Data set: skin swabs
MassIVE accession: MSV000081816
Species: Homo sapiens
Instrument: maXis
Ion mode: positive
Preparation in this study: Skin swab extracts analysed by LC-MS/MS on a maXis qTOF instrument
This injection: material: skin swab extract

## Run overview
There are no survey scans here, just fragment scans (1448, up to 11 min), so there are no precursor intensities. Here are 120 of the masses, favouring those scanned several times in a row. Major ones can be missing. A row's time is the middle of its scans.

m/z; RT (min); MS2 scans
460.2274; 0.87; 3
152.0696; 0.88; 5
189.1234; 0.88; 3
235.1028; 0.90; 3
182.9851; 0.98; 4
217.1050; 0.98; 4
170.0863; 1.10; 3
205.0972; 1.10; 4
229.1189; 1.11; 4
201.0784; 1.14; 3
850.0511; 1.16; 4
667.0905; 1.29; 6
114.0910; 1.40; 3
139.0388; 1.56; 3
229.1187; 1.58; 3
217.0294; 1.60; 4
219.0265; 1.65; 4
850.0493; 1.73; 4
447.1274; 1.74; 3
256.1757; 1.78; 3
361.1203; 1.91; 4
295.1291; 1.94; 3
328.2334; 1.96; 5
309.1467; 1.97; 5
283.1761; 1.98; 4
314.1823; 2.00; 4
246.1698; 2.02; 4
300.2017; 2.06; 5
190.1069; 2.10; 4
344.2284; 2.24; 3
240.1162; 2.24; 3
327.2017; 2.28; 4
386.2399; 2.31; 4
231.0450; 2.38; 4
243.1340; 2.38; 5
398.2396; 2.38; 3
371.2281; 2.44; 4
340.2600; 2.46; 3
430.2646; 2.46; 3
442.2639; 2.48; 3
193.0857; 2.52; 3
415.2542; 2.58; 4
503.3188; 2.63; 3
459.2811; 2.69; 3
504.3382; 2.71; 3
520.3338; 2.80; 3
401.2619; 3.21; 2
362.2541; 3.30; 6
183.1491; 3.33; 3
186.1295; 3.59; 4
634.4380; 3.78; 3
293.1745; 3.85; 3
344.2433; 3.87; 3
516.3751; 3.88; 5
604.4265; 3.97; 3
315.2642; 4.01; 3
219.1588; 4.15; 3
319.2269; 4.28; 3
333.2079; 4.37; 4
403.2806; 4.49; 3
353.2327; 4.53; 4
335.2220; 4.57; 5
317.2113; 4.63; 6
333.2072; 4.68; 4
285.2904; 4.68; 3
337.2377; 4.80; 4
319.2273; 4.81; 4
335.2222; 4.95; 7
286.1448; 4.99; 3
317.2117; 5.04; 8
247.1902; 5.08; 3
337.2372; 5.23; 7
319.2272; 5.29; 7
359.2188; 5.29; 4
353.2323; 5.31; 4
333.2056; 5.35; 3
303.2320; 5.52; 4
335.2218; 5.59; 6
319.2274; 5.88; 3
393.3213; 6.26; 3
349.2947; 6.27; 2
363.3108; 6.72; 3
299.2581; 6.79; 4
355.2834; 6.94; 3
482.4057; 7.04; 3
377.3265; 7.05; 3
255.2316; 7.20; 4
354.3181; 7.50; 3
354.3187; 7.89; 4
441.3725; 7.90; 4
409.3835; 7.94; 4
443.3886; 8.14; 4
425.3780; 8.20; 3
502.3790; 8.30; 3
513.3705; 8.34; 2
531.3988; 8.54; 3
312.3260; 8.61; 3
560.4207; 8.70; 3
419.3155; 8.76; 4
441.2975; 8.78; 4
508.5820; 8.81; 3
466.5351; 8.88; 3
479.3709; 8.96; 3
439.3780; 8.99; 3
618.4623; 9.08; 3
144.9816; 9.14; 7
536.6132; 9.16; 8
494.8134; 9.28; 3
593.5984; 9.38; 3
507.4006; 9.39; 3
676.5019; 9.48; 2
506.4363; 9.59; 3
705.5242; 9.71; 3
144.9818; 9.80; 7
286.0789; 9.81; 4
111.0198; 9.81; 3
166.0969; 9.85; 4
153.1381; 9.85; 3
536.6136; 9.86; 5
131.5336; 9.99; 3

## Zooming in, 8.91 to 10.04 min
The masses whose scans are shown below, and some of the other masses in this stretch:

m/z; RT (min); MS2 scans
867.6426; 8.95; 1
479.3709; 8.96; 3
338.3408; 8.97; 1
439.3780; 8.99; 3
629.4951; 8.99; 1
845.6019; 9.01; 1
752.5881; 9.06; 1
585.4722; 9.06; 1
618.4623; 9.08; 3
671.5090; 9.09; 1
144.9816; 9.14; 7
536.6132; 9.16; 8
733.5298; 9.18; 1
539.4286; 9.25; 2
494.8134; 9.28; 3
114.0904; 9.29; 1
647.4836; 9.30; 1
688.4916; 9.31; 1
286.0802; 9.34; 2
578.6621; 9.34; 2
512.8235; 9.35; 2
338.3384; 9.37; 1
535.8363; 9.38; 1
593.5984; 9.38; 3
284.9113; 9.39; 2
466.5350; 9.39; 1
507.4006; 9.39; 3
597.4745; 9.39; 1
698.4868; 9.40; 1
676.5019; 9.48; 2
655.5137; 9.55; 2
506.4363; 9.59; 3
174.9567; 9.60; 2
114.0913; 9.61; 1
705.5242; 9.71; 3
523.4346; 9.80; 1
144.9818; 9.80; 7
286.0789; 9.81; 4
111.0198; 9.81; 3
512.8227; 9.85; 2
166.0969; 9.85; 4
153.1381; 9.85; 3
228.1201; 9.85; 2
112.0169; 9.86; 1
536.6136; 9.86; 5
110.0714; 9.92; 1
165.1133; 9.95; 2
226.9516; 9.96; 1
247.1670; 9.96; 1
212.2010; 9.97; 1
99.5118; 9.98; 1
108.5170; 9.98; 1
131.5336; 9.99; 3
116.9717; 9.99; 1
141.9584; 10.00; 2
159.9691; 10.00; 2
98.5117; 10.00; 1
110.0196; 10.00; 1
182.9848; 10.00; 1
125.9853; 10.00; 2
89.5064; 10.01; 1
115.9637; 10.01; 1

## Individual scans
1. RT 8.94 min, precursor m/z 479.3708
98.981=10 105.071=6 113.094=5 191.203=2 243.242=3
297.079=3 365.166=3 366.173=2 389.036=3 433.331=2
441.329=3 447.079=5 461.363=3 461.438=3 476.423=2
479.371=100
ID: Best ion formula, uncertain: C27H52NaO5+. This ion alone may not settle the call.

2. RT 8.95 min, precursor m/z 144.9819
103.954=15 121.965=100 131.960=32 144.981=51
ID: Likely inorganic or metal-containing ion.

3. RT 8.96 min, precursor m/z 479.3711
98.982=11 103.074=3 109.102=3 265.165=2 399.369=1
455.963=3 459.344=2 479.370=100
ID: Ion formula C27H52NaO5+; adduct and structure open. This ion alone may not settle the call.

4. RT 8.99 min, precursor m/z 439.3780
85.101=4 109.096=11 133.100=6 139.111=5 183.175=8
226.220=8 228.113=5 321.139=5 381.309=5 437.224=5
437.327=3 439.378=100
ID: Best ion formula, uncertain: C27H51O4+. This ion alone may not settle the call.

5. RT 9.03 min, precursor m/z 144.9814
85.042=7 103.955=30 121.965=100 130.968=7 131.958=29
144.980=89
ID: Likely inorganic or metal-containing ion.

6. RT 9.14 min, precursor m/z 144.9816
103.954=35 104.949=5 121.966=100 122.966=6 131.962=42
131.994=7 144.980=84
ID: Likely inorganic or metal-containing ion.

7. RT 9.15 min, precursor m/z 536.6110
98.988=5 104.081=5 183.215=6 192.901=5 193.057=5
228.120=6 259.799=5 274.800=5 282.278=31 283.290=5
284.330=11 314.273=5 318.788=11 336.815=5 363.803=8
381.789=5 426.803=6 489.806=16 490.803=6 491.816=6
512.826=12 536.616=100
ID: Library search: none. No formula scored well. Low-mass fragments fit 104.081 C3H10N3O+.

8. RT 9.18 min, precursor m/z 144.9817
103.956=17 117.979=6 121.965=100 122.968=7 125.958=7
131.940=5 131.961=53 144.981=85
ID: Likely inorganic or metal-containing ion.

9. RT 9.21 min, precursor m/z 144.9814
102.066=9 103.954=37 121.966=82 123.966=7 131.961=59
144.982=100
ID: Likely inorganic or metal-containing ion.

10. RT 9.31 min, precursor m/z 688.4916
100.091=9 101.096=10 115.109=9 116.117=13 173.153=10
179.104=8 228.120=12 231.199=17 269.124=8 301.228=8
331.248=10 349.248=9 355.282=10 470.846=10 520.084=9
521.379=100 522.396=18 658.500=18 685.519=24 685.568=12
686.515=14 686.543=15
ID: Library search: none. No formula scored well. Low-mass fragments fit 116.117 C5H14N3+.

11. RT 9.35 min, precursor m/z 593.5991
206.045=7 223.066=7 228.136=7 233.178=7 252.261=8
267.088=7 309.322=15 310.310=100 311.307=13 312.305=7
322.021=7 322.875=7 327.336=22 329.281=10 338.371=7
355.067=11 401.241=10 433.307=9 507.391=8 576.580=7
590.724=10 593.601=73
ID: Best ion formula, uncertain: C38H77N2O2+.
Annotated peaks:
310.310 C20H40NO+
311.307 C19H39N2O+
327.336 C20H43N2O+
593.601 C38H77N2O2+ (precursor)
Candidates for C38H76N2O2 [M+H]+, with the chance of each:
CCCCCCCCCCCCCCCCCC(=O)NCCNC(=O)CCCCCCCCCCCCCCCCC: 44%
CC(C)CCCCCCCCCCCCCCC(=O)NCCNC(=O)CCCCCCCCCCCCCCC(C)C: 6%
not listed: 50%

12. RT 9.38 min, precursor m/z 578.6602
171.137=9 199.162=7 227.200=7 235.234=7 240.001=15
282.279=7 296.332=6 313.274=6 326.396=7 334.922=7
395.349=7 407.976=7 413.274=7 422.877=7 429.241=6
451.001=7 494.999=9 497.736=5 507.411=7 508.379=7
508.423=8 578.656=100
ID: Best ion formula, uncertain: C40H84N+. This scan alone may not settle the call.

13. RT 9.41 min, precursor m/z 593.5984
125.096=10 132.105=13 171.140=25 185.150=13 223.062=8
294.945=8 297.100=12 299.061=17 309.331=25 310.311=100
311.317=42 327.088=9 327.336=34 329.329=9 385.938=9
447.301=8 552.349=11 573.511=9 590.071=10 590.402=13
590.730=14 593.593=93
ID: Best ion formula, uncertain: C38H77N2O2+.
Annotated peaks:
125.096 C8H13O+
310.311 C20H40NO+
327.336 C20H43N2O+
593.593 C38H77N2O2+ (precursor)
Candidates for C38H76N2O2 [M+H]+, with the chance of each:
CCCCCCCCCCCCCCCCCC(=O)NCCNC(=O)CCCCCCCCCCCCCCCCC: 47%
not listed: 53%

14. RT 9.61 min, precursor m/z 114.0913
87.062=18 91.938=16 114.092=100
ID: Best ion formula, uncertain: C6H12NO+. May be an in-source fragment.

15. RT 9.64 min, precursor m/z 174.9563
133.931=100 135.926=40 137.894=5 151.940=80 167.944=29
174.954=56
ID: Likely inorganic or metal-containing ion. This scan alone may not settle the call.

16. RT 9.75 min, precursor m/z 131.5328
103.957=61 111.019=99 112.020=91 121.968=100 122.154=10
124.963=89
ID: Likely inorganic or metal-containing ion. This scan alone may not settle the call.

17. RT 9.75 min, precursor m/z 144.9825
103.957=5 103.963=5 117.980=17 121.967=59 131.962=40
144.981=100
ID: Likely inorganic or metal-containing ion.

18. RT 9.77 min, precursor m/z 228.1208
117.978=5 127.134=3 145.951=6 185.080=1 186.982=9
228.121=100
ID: Ion formula C9H19NNaO4+; adduct and structure open. This ion alone may not settle the call.

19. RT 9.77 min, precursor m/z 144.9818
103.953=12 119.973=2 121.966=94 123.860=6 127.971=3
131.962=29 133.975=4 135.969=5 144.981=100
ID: Likely inorganic or metal-containing ion.

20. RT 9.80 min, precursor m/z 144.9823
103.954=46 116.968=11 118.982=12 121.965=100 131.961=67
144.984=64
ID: Probably not a sample metabolite as such: iron adduct ion, FeC3H7NO2+.

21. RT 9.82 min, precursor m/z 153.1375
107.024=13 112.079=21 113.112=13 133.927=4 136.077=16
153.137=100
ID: Best ion formula, uncertain: C9H17N2+. This scan alone may not settle the call.

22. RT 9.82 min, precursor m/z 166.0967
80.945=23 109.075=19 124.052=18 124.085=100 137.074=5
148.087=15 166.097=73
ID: Ion C8H12N3O+, likely [M+H]+ of C8H11N3O; structure open. This scan alone may not settle the call.
Annotated peaks:
109.075 C6H9N2+
124.052 C5H6N3O+
124.085 C6H10N3+
148.087 C8H10N3+
166.097 C8H12N3O+ (precursor)

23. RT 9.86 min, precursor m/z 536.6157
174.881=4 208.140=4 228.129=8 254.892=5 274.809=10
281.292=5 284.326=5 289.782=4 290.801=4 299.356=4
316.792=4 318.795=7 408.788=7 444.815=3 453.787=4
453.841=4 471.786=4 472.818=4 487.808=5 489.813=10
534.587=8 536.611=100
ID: Best ion formula, uncertain: C37H78N+. This scan alone may not settle the call.

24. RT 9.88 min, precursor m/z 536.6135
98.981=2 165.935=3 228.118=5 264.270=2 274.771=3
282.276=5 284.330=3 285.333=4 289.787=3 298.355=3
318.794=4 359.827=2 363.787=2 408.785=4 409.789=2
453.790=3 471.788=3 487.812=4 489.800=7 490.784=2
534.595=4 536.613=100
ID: Best ion formula, uncertain: C37H78N+. This scan alone may not settle the call.

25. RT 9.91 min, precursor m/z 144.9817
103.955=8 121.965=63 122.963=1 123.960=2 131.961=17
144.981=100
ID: Likely inorganic or metal-containing ion.

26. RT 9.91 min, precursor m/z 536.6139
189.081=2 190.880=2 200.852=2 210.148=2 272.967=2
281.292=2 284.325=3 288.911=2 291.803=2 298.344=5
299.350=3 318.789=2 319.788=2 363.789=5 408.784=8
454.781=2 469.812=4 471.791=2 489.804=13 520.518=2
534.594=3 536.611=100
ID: Best ion formula, uncertain: C37H78N+. This scan alone may not settle the call.

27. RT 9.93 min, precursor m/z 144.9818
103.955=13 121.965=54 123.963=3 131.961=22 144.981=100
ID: Likely inorganic or metal-containing ion.

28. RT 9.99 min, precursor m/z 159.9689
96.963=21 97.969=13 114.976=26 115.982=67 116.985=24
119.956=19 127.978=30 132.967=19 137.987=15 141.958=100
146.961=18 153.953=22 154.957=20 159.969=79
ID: Likely inorganic or metal-containing ion. This scan alone may not settle the call.

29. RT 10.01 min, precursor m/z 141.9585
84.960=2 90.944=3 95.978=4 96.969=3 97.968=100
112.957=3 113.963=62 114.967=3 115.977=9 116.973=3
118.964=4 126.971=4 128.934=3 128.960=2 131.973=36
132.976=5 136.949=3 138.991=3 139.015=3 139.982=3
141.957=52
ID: Likely inorganic or metal-containing ion.

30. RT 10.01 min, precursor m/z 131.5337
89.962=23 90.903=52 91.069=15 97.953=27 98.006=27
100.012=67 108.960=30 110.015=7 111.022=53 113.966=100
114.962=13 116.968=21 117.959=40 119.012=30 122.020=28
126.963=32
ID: Likely inorganic or metal-containing ion. This scan alone may not settle the call.

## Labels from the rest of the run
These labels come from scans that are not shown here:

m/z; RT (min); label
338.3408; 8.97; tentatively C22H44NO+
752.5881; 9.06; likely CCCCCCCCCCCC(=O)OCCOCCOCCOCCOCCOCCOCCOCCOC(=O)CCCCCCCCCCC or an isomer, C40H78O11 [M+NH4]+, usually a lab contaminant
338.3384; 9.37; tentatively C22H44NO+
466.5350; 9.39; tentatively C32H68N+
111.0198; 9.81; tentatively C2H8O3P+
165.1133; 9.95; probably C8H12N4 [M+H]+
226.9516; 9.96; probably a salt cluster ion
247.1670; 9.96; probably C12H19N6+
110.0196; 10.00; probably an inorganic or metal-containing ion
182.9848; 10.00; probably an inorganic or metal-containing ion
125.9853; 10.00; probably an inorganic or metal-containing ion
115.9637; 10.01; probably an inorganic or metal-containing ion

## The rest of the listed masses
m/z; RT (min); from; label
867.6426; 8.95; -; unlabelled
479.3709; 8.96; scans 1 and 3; tentatively C27H52NaO5+
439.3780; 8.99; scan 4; tentatively C27H51O4+
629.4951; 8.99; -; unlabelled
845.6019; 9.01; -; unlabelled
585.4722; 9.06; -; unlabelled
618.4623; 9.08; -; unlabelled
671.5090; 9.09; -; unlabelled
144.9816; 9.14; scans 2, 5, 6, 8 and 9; probably an inorganic or metal-containing ion
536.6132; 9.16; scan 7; unlabelled
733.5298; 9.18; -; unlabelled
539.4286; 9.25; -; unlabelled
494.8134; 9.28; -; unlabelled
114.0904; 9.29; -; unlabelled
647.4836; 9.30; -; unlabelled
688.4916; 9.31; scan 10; unlabelled
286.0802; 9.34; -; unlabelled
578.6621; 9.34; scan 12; tentatively C40H84N+
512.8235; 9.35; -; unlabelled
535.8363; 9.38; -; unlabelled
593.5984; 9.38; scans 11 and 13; tentatively C38H77N2O2+
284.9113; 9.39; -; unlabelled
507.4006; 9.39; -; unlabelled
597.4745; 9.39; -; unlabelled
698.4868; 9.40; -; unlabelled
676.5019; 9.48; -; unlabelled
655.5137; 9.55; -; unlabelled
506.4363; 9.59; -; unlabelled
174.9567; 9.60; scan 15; probably an inorganic or metal-containing ion
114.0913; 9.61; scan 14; tentatively C6H12NO+
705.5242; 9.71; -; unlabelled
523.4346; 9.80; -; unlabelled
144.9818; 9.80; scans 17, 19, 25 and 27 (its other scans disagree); probably an inorganic or metal-containing ion
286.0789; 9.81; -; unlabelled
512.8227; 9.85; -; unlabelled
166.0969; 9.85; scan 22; probably C8H11N3O [M+H]+
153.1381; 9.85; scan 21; tentatively C9H17N2+
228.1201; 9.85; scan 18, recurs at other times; probably C9H19NNaO4+ (perhaps background, or a peak's tail)
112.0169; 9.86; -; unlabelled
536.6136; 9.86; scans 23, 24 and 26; tentatively C37H78N+
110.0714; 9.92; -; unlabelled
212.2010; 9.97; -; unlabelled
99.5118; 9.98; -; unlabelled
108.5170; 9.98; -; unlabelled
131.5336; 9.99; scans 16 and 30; probably an inorganic or metal-containing ion
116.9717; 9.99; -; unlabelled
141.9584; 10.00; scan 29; probably an inorganic or metal-containing ion
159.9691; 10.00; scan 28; probably an inorganic or metal-containing ion
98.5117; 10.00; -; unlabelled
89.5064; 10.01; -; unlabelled